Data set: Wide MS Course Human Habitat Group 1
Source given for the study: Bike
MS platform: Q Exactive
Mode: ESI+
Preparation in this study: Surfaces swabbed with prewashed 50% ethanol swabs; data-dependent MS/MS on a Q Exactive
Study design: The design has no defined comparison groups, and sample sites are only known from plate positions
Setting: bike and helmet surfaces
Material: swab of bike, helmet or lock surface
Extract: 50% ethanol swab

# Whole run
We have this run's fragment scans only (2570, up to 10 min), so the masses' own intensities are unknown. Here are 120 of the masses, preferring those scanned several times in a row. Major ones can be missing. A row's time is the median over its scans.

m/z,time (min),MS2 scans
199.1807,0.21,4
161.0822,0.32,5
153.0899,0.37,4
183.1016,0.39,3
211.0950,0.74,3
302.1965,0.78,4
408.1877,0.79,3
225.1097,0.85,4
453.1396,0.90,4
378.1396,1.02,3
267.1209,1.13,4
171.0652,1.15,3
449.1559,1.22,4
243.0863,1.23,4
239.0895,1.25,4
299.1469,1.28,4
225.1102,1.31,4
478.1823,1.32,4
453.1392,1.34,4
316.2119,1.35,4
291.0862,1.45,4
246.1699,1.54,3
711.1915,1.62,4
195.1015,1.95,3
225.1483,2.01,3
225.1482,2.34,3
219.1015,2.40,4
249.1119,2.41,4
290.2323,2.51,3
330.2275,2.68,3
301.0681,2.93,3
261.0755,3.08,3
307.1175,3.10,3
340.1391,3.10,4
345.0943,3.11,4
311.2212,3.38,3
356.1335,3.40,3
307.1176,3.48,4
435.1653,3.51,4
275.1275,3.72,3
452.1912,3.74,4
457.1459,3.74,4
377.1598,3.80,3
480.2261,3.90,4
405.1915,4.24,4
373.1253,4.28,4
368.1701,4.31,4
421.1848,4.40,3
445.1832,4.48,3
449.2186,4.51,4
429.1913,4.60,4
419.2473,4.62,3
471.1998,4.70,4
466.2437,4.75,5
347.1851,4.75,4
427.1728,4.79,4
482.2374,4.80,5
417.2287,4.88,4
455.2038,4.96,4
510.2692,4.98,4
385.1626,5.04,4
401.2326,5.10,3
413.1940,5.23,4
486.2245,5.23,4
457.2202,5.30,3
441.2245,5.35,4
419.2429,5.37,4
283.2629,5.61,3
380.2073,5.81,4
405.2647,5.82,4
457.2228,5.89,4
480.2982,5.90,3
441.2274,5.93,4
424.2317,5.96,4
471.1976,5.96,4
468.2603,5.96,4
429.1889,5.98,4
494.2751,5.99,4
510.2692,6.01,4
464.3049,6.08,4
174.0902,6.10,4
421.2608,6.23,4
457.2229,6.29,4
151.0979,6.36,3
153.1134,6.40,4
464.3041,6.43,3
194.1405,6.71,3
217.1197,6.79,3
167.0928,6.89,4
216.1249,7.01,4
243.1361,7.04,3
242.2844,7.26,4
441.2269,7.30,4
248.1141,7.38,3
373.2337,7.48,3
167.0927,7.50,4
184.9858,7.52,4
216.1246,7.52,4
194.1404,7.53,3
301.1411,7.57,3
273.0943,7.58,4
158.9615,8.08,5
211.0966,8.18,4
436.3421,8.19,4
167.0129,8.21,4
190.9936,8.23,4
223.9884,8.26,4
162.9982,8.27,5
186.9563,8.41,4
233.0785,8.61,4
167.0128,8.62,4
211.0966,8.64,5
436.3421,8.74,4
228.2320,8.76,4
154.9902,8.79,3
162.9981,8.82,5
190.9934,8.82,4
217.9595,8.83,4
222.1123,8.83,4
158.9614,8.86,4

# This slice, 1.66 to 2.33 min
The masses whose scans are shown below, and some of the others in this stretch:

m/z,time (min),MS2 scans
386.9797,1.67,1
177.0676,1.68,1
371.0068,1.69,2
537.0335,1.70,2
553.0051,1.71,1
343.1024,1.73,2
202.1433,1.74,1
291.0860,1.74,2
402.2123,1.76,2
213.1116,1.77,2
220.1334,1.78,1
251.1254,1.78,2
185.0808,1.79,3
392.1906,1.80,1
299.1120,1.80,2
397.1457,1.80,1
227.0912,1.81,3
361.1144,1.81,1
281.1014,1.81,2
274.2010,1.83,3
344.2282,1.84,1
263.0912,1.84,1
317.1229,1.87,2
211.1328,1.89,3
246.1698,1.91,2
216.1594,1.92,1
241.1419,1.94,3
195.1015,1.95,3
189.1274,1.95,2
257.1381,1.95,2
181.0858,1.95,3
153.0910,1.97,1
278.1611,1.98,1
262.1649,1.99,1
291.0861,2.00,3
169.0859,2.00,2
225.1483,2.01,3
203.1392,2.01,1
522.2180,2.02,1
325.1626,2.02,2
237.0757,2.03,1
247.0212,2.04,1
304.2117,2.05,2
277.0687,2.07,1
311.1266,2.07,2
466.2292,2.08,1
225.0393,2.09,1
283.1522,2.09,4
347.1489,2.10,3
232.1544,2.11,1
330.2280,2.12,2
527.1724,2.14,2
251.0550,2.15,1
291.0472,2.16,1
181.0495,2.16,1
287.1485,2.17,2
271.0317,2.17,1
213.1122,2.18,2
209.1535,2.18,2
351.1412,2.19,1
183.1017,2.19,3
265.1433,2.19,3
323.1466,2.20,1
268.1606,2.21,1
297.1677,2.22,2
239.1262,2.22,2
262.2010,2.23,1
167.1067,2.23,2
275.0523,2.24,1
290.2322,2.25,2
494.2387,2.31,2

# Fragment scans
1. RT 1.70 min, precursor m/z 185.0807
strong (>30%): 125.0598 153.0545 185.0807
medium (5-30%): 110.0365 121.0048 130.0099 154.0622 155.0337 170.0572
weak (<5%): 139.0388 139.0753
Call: Formula C9H12O4, ion [M+H]+. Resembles 3,4,5-Trimethoxyphenol (O(C)c1cc(O)cc(OC)c1OC) but not peak for peak; possibly an isomer. Class: Benzenoids / Phenols.
Peak formulas, by exact mass:
185.0807 precursor
155.0337 C7H7O4+ loss of C2H6
154.0622 C8H10O3+•
153.0545 C8H9O3+ loss of CH4O
139.0388 C7H7O3+ loss of C2H6O
125.0598 C7H9O2+ loss of C2H4O2

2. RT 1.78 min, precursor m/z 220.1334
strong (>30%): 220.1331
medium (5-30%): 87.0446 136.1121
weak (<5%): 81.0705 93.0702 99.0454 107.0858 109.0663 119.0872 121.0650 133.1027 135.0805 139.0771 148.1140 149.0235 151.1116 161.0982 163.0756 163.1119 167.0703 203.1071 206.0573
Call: Best ion formula, uncertain: C13H18NO2+. Estimated probability 0.82.
Chance of each structure for C13H17NO2 [M+H]+:
3-oxo-N-(3-phenylpropyl)butanamide, CC(=O)CC(=O)NCCCc1ccccc1 (0.13)
CC1C2=C(CC(C)(C)CC2=O)OC1CC#N (0.05)
none of these (0.82)
Peak formulas, by exact mass:
220.1331 precursor
203.1071 C13H15O2+ loss of NH3
163.1119 C11H15O+ loss of C2H3NO
163.0756 C10H11O2+ loss of C3H7N
151.1116 C10H15O+ loss of C3H3NO
136.1121 C9H14N+ loss of C4H4O2
135.0805 C9H11O+ loss of C4H7NO
121.0650 C8H9O+ loss of C5H9NO
107.0858 C8H11+ loss of C5H7NO2
93.0702 C7H9+ loss of C6H9NO2
87.0446 C4H7O2+ loss of C9H11N
81.0705 C6H9+ loss of C7H9NO2

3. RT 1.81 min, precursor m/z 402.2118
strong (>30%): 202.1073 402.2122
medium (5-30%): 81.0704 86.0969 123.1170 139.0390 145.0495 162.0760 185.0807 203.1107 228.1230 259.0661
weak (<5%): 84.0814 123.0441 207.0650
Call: C19H32NO8+; most likely C19H31NO8 as [M+H]+. No structure assigned. Estimated probability 0.92.
Chance of each structure for C19H31NO8 [M+H]+:
CC1(C)CC(OC(=O)CCC(=O)O)CC(C)(C)N1CCOC(=O)CCC(=O)O (in silico) (0.21)
none of these (0.79)
Peak formulas, by exact mass:
402.2122 precursor
228.1230 C11H18NO4+ loss of C8H14O4
207.0650 C11H11O4+
202.1073 C9H16NO4+
185.0807 C9H13O4+
162.0760 C6H12NO4+
145.0495 C6H9O4+
139.0390 C7H7O3+
123.1170 C9H15+
123.0441 C7H7O2+
86.0969 C5H12N+
84.0814 C5H10N+
81.0704 C6H9+

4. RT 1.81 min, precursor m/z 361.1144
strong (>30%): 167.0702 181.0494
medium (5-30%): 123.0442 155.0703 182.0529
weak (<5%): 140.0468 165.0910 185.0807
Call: C15H21O10+; most likely C15H20O10 as [M+H]+. No structure assigned. Estimated probability 0.98.
Chance of each structure for C15H20O10 [M+H]+:
COc1cc(C(=O)OCC2OC(O)C(O)C(O)C2O)cc(OC)c1O (0.32)
COc1cc(C(=O)C2(O)OC(CO)C(O)C(O)C2O)cc(OC)c1O (0.05)
COc1cc(C(=O)OCC(O)C(O)C(O)C(O)C=O)cc(OC)c1O (in silico) (0.03)
none of these (0.60)
Peak formulas, by exact mass:
185.0807 C9H13O4+ loss of C6H8O6
181.0494 C9H9O4+ loss of C6H12O6
167.0702 C9H11O3+ loss of C6H10O7
165.0910 C10H13O2+ loss of C5H8O8
155.0703 C8H11O3+
123.0442 C7H7O2+

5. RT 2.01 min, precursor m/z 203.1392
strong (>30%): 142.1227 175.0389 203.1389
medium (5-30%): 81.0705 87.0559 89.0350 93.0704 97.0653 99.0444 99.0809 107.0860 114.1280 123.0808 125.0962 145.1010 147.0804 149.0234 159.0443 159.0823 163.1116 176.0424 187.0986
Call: Best ion formula, uncertain: C9H19N2O3+. The call may need more than this one scan.

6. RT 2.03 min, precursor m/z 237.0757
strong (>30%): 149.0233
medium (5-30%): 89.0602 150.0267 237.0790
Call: Best ion formula, uncertain: C12H13O5+. The call may need more than this one scan. Estimated probability 0.74.
Peak formulas, by exact mass:
89.0602 C4H9O2+ loss of C8H4O3

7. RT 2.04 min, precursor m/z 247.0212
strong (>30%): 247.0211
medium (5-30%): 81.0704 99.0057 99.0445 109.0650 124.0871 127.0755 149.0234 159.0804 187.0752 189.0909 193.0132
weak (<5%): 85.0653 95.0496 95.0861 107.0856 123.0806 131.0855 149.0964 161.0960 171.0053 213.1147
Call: Ion formula C10H8NaO6+; adduct and structure open. This ion alone may not settle the call.

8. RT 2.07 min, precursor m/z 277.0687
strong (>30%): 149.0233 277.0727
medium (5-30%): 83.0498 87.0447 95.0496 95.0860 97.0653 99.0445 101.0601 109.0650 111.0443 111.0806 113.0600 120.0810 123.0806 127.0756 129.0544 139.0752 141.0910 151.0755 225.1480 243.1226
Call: By mass alone: 141.0910 C8H13O2+, 127.0756 C7H11O2+, 113.0600 C6H9O2+, 111.0806 C7H11O+, 111.0443 C6H7O2+, 109.0650 C7H9O+, 101.0601 C5H9O2+, 99.0445 C5H7O2+, 97.0653 C6H9O+, 95.0860 C7H11+, 95.0496 C6H7O+, 87.0447 C4H7O2+, 83.0498 C5H7O+.

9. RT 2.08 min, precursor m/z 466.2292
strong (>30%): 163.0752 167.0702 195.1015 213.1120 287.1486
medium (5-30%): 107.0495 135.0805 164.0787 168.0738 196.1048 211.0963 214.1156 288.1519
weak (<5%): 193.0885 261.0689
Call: C20H36NO11+; most likely C20H32O11 as [M+NH4]+. No structure assigned. Estimated probability 1.00.
Chance of each structure for C20H32O11 [M+NH4]+:
COc1cc(CCCO)cc(OC)c1OC(CO)COC1OC(CO)C(O)C(O)C1O (in silico) (0.14)
COc1cc(OC(CO)COC2OC(CO)C(O)C(O)C2O)c(OC)cc1CCCO (0.06)
none of these (0.80)
Peak formulas, by exact mass:
287.1486 C14H23O6+ loss of C6H13NO5
213.1120 C11H17O4+
211.0963 C11H15O4+
195.1015 C11H15O3+
167.0702 C9H11O3+
163.0752 C10H11O2+
135.0805 C9H11O+
107.0495 C7H7O+

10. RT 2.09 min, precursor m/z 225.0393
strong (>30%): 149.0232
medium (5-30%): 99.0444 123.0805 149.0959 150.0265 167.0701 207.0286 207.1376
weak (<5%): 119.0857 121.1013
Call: C10H9O6+; most likely C10H8O6 as [M+H]+. No structure assigned. Estimated probability 0.84.
Chance of each structure for C10H8O6 [M+H]+:
2-(carboxymethoxycarbonyl)benzoic acid, O=C(O)COC(=O)c1ccccc1C(=O)O (0.14)
2-(2-hydroxyacetyl)oxycarbonylbenzoic acid, O=C(CO)OC(=O)c1ccccc1C(=O)O (0.04)
none of these (0.82)
Peak formulas, by exact mass:
207.0286 C10H7O5+ loss of H2O

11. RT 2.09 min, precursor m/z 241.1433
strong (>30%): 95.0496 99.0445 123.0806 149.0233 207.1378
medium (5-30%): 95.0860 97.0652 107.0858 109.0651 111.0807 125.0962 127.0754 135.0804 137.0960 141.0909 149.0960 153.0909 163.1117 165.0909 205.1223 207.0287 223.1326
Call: C13H21O4+; most likely C13H20O4 as [M+H]+. No structure assigned. Estimated probability 0.83.
Peak formulas, by exact mass:
223.1326 C13H19O3+ loss of H2O
205.1223 C13H17O2+ loss of 2 H2O
165.0909 C10H13O2+ loss of C3H8O2
163.1117 C11H15O+ loss of C2H6O3
153.0909 C9H13O2+ loss of C4H8O2
149.0960 C10H13O+ loss of C3H8O3
141.0909 C8H13O2+ loss of C5H8O2
137.0960 C9H13O+ loss of C4H8O3
135.0804 C9H11O+ loss of C4H10O3
127.0754 C7H11O2+ loss of C6H10O2
111.0807 C7H11O+ loss of C6H10O3
109.0651 C7H9O+ loss of C6H12O3
107.0858 C8H11+ loss of C5H10O4
99.0445 C5H7O2+ loss of C8H14O2
97.0652 C6H9O+ loss of C7H12O3
95.0860 C7H11+ loss of C6H10O4
95.0496 C6H7O+ loss of C7H14O3

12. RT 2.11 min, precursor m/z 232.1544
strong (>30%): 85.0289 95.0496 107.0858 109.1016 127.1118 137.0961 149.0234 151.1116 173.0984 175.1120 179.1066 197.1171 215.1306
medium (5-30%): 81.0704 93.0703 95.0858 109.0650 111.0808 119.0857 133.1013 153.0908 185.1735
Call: Ion formula C11H22NO4+; adduct and structure open. Estimated probability 1.00.
Peak formulas, by exact mass:
197.1171 C11H17O3+ loss of H2O + NH3
179.1066 C11H15O2+ loss of 2 H2O + NH3
153.0908 C9H13O2+
151.1116 C10H15O+
137.0961 C9H13O+
133.1013 C10H13+
127.1118 C8H15O+ loss of C3H7NO3
119.0857 C9H11+
111.0808 C7H11O+ loss of C4H11NO3
109.1016 C8H13+ loss of C3H9NO4
109.0650 C7H9O+
107.0858 C8H11+
95.0858 C7H11+ loss of C4H11NO4
95.0496 C6H7O+
93.0703 C7H9+
85.0289 C4H5O2+ loss of C7H17NO2
81.0704 C6H9+ loss of C5H13NO4

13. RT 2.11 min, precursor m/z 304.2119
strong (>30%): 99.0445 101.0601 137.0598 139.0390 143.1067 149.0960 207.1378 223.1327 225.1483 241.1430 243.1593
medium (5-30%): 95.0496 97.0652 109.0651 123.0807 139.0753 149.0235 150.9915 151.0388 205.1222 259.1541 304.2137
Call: C15H30NO5+; most likely C15H26O5 as [M+NH4]+. No structure assigned. This scan alone may not settle the call. Estimated probability 0.71.
Peak formulas, by exact mass:
304.2137 precursor
259.1541 C13H23O5+ loss of C2H7N
243.1593 C13H23O4+ loss of C2H7NO
241.1430 C13H21O4+
225.1483 C13H21O3+
223.1327 C13H19O3+
207.1378 C13H19O2+
205.1222 C13H17O2+
151.0388 C8H7O3+
149.0960 C10H13O+
143.1067 C8H15O2+ loss of C7H15NO3
139.0753 C8H11O2+
139.0390 C7H7O3+
137.0598 C8H9O2+
109.0651 C7H9O+
101.0601 C5H9O2+
99.0445 C5H7O2+
97.0652 C6H9O+
95.0496 C6H7O+

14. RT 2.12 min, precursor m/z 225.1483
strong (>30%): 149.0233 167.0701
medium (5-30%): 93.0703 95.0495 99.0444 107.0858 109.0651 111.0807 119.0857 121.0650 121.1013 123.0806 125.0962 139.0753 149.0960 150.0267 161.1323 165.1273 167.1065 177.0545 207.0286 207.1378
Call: C13H21O3+; most likely C13H20O3 as [M+H]+. No structure assigned. Estimated probability 0.92.
Peak formulas, by exact mass:
207.1378 C13H19O2+ loss of H2O
167.1065 C10H15O2+ loss of C3H6O
167.0701 C9H11O3+ loss of C4H10
165.1273 C11H17O+ loss of C2H4O2
161.1323 C12H17+ loss of CH2O2 + H2O
149.0960 C10H13O+ loss of C3H8O2
139.0753 C8H11O2+ loss of C5H10O
121.1013 C9H13+ loss of C4H8O3
121.0650 C8H9O+ loss of C5H12O2
119.0857 C9H11+ loss of C4H10O3
111.0807 C7H11O+ loss of C6H10O2
109.0651 C7H9O+ loss of C6H12O2
107.0858 C8H11+ loss of C5H10O3
99.0444 C5H7O2+ loss of C8H14O
95.0495 C6H7O+ loss of C7H14O2
93.0703 C7H9+ loss of C6H12O3

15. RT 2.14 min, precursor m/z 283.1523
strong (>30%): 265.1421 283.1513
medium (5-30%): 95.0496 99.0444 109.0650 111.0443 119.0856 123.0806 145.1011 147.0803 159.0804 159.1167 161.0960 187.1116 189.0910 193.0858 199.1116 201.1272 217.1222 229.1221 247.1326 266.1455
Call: Losses from the precursor: H2O to 265.1421. By mass alone: 159.1167 C12H15+, 145.1011 C11H13+, 119.0856 C9H11+, 111.0443 C6H7O2+, 109.0650 C7H9O+, 99.0444 C5H7O2+.

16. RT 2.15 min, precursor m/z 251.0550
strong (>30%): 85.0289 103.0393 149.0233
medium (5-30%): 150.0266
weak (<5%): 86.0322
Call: C12H11O6+; most likely C12H10O6 as [M+H]+. No structure assigned. Estimated probability 0.84.
Peak formulas, by exact mass:
103.0393 C4H7O3+ loss of C8H4O3
85.0289 C4H5O2+ loss of C8H6O4

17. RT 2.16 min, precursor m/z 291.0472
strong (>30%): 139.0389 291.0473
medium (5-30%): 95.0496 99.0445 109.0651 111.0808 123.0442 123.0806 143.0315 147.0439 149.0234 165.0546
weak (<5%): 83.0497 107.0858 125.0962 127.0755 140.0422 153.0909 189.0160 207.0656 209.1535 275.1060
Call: Best ion formula, uncertain: C12H12NaO7+. Estimated probability 0.69.
Peak formulas, by exact mass:
291.0473 precursor
207.0656 C11H11O4+ loss of CHNaO3
189.0160 C8H6NaO4+ loss of C4H6O3
165.0546 C9H9O3+ loss of C3H3NaO4
147.0439 C9H7O2+ loss of C3H5NaO5
143.0315 C4H8NaO4+ loss of C8H4O3
139.0389 C7H7O3+ loss of C5H5NaO4
123.0442 C7H7O2+ loss of C5H5NaO5
109.0651 C7H9O+ loss of C5H3NaO6
107.0858 C8H11+ loss of C4HNaO7
99.0445 C5H7O2+ loss of C7H5NaO5
95.0496 C6H7O+ loss of C6H5NaO6
83.0497 C5H7O+

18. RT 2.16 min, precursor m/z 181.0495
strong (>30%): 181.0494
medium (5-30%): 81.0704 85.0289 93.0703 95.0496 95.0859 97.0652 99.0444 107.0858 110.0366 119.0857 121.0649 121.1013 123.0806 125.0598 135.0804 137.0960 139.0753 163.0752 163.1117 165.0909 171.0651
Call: Ion formula C9H9O4+; adduct and structure open.

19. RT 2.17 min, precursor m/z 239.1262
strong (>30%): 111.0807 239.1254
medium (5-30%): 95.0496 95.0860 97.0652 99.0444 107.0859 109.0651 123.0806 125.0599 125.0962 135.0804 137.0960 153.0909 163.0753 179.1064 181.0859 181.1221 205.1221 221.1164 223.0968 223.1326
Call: Best ion formula, uncertain: C11H20NaO4+. The call may need more than this one scan. Estimated probability 0.62.
Peak formulas, by exact mass:
239.1254 precursor
181.1221 C11H17O2+
179.1064 C11H15O2+
153.0909 C9H13O2+
137.0960 C9H13O+
135.0804 C9H11O+
125.0599 C7H9O2+
111.0807 C7H11O+ loss of C4H9NaO3
109.0651 C7H9O+
107.0859 C8H11+
99.0444 C5H7O2+ loss of C6H13NaO2
97.0652 C6H9O+ loss of C5H11NaO3
95.0860 C7H11+ loss of C4H9NaO4
95.0496 C6H7O+

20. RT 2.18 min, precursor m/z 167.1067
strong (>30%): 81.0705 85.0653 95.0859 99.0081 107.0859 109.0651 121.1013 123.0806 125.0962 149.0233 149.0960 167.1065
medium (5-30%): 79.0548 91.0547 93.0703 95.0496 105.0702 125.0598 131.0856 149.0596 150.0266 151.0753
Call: C10H15O2+; most likely C10H14O2 as [M+H]+. No structure assigned. Estimated probability 0.84.
Peak formulas, by exact mass:
167.1065 precursor
151.0753 C9H11O2+ loss of CH4
149.0960 C10H13O+ loss of H2O
131.0856 C10H11+ loss of 2 H2O
125.0598 C7H9O2+ loss of C3H6
121.1013 C9H13+ loss of CH2O2
109.0651 C7H9O+ loss of C3H6O
107.0859 C8H11+ loss of C2H4O2
105.0702 C8H9+ loss of C2H6O2
95.0859 C7H11+ loss of C3H4O2
95.0496 C6H7O+ loss of C4H8O
93.0703 C7H9+ loss of C3H6O2
91.0547 C7H7+ loss of C3H8O2
85.0653 C5H9O+ loss of C5H6O
81.0705 C6H9+ loss of C4H6O2
79.0548 C6H7+ loss of C4H8O2

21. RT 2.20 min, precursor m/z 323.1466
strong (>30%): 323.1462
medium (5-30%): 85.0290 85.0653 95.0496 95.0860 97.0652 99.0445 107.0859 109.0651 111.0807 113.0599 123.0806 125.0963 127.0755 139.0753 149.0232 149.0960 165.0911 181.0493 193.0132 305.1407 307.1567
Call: Best ion formula, uncertain: C15H24NaO6+. Estimated probability 0.77.
Chance of each structure for C15H24O6 [M+Na]+:
CCOC(=O)C=CC1(C)OC2(C)C(C)OC(C)(C1O)C2O (0.11)
none of these (0.89)
Peak formulas, by exact mass:
323.1462 precursor
181.0493 C9H9O4+
165.0911 C10H13O2+ loss of C5H11NaO4
149.0960 C10H13O+ loss of C5H11NaO5
139.0753 C8H11O2+ loss of C7H13NaO4
127.0755 C7H11O2+ loss of C8H13NaO4
113.0599 C6H9O2+
111.0807 C7H11O+
109.0651 C7H9O+
107.0859 C8H11+
99.0445 C5H7O2+
97.0652 C6H9O+
95.0860 C7H11+
95.0496 C6H7O+
85.0653 C5H9O+
85.0290 C4H5O2+

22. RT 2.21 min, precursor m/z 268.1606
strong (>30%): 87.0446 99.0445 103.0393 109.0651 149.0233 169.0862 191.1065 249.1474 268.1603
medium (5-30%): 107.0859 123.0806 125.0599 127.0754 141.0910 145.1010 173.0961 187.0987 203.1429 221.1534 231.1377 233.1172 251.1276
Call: Not annotated.

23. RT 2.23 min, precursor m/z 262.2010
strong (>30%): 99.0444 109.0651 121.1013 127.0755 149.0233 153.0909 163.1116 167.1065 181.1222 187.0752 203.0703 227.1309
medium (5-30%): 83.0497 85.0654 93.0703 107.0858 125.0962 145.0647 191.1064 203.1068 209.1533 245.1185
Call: Best ion formula, uncertain: C13H28NO4+. Estimated probability 0.67.
Peak formulas, by exact mass:
209.1533 C13H21O2+ loss of 2 H2O + NH3
181.1222 C11H17O2+
167.1065 C10H15O2+
163.1116 C11H15O+
127.0755 C7H11O2+
121.1013 C9H13+
109.0651 C7H9O+
107.0858 C8H11+
99.0444 C5H7O2+
93.0703 C7H9+
85.0654 C5H9O+ loss of C8H19NO3
83.0497 C5H7O+

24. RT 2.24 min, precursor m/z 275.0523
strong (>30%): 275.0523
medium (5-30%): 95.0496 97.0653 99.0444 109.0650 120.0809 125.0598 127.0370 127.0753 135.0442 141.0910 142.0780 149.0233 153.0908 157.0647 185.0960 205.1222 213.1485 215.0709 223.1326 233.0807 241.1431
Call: By mass alone: 125.0598 C7H9O2+, 109.0650 C7H9O+, 99.0444 C5H7O2+, 97.0653 C6H9O+, 95.0496 C6H7O+.

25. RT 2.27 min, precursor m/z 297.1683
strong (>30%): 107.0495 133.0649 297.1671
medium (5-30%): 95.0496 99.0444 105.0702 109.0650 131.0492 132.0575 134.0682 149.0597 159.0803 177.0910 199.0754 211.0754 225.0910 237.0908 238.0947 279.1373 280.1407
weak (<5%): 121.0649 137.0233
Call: By mass alone: 121.0649 C8H9O+, 109.0650 C7H9O+, 107.0495 C7H7O+, 105.0702 C8H9+, 99.0444 C5H7O2+, 95.0496 C6H7O+. Candidate ion formulas, none certain: C16H25O5+ 0.08.

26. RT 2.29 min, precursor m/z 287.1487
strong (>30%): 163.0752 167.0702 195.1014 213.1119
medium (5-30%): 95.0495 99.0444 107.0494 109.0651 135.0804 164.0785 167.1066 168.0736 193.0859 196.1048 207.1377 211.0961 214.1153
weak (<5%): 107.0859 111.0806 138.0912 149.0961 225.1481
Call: C14H23O6+; most likely C14H22O6 as [M+H]+. No structure assigned. Estimated probability 0.86.
Chance of each structure for C14H22O6 [M+H]+:
COc1cc(CCCO)cc(OC)c1OC(CO)CO (0.14)
none of these (0.86)
Peak formulas, by exact mass:
225.1481 C13H21O3+ loss of CH2O3
213.1119 C11H17O4+ loss of C3H6O2
211.0961 C11H15O4+ loss of C3H8O2
207.1377 C13H19O2+ loss of CH4O4
195.1014 C11H15O3+ loss of C3H8O3
193.0859 C11H13O3+
167.1066 C10H15O2+ loss of C4H8O4
167.0702 C9H11O3+ loss of C5H12O3
149.0961 C10H13O+ loss of C4H10O5
135.0804 C9H11O+ loss of C5H12O5
111.0806 C7H11O+ loss of C7H12O5
109.0651 C7H9O+ loss of C7H14O5
107.0859 C8H11+ loss of C6H12O6
107.0494 C7H7O+ loss of C7H16O5
99.0444 C5H7O2+ loss of C9H16O4
95.0495 C6H7O+ loss of C8H16O5

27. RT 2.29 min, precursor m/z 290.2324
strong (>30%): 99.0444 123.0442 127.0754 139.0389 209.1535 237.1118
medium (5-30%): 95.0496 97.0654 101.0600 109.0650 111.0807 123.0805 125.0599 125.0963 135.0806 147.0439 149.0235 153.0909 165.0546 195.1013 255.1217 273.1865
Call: Best ion formula, uncertain: C15H32NO4+. This scan alone may not settle the call. Estimated probability 0.76.
Peak formulas, by exact mass:
209.1535 C13H21O2+
153.0909 C9H13O2+
135.0806 C9H11O+
127.0754 C7H11O2+
125.0599 C7H9O2+
123.0442 C7H7O2+
111.0807 C7H11O+
109.0650 C7H9O+
101.0600 C5H9O2+ loss of C10H23NO2
99.0444 C5H7O2+
97.0654 C6H9O+
95.0496 C6H7O+

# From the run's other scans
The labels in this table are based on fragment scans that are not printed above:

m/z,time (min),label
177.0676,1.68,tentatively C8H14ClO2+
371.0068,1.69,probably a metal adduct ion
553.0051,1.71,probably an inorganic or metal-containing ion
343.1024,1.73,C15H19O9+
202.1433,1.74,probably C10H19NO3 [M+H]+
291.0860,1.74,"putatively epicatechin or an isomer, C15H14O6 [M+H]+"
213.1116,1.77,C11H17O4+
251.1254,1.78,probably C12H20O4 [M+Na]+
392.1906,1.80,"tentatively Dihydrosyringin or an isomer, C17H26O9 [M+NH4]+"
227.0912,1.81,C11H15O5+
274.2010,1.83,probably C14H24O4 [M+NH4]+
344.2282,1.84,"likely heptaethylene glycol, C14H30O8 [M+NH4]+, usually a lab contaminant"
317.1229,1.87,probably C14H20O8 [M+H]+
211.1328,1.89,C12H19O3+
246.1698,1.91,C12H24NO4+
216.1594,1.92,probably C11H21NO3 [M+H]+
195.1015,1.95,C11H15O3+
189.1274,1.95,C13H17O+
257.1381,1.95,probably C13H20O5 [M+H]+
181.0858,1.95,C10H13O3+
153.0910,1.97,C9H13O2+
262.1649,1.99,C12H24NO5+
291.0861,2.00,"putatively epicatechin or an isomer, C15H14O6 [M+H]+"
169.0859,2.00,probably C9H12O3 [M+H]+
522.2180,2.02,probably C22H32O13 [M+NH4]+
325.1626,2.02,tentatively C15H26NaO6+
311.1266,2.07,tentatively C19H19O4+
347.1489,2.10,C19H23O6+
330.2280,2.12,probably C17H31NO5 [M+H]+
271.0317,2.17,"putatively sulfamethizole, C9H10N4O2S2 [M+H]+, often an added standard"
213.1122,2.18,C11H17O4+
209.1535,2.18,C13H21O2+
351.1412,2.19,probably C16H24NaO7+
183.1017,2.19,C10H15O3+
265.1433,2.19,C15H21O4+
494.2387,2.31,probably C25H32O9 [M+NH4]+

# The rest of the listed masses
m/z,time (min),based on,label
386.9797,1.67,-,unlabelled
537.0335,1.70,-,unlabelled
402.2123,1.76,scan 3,probably C19H31NO8 [M+H]+
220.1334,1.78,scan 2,tentatively C13H18NO2+
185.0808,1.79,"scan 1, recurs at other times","tentatively 3,4,5-Trimethoxyphenol or an isomer, C9H12O4 [M+H]+ (perhaps background, or a peak's tail)"
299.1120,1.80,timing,probably [M+H-H2O]+ of the molecule that gives 317.1229 (C14H20O8)
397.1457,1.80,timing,probably [M+Na]+ of the molecule that gives 392.1906 (tentatively Dihydrosyringin or an isomer)
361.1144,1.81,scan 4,probably C15H20O10 [M+H]+
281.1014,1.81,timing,probably [M+H-2H2O]+ of the molecule that gives 317.1229 (C14H20O8)
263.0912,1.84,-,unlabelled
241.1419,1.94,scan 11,probably C13H20O4 [M+H]+
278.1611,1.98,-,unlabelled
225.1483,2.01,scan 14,probably C13H20O3 [M+H]+
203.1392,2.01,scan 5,tentatively C9H19N2O3+
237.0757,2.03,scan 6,tentatively C12H13O5+
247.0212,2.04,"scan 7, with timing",probably [M+Na]+ of the molecule that gives 225.0393 (C10H8O6)
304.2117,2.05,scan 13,probably C15H26O5 [M+NH4]+
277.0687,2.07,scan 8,unlabelled
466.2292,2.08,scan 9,probably C20H32O11 [M+NH4]+
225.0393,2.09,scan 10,probably C10H8O6 [M+H]+
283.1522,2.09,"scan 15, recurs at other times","unlabelled (perhaps background, or a peak's tail)"
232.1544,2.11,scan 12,C11H22NO4+
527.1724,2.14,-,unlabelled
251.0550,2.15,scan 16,probably C12H10O6 [M+H]+
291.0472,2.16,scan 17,tentatively C12H12NaO7+
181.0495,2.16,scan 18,probably C9H9O4+
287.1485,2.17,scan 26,probably C14H22O6 [M+H]+
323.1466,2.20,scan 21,tentatively C15H24NaO6+
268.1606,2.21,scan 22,unlabelled
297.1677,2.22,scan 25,unlabelled
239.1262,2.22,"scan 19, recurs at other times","tentatively C11H20NaO4+ (perhaps background, or a peak's tail)"
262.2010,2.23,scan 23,tentatively C13H28NO4+
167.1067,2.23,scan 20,probably C10H14O2 [M+H]+
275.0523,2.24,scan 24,unlabelled
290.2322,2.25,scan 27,tentatively C15H32NO4+

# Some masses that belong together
- At 1.80 min, 2 masses probably come from one molecule, tentatively Dihydrosyringin or an isomer (C17H26O9): 392.1906 [M+NH4]+ and 397.1457 [M+Na]+.
- At 1.87 min, 3 masses probably come from one molecule, C14H20O8: 317.1229 [M+H]+, 299.1120 [M+H-H2O]+ and 281.1014 [M+H-2H2O]+.
- At 2.09 min, 2 masses probably come from one molecule, C10H8O6: 225.0393 [M+H]+ and 247.0212 [M+Na]+.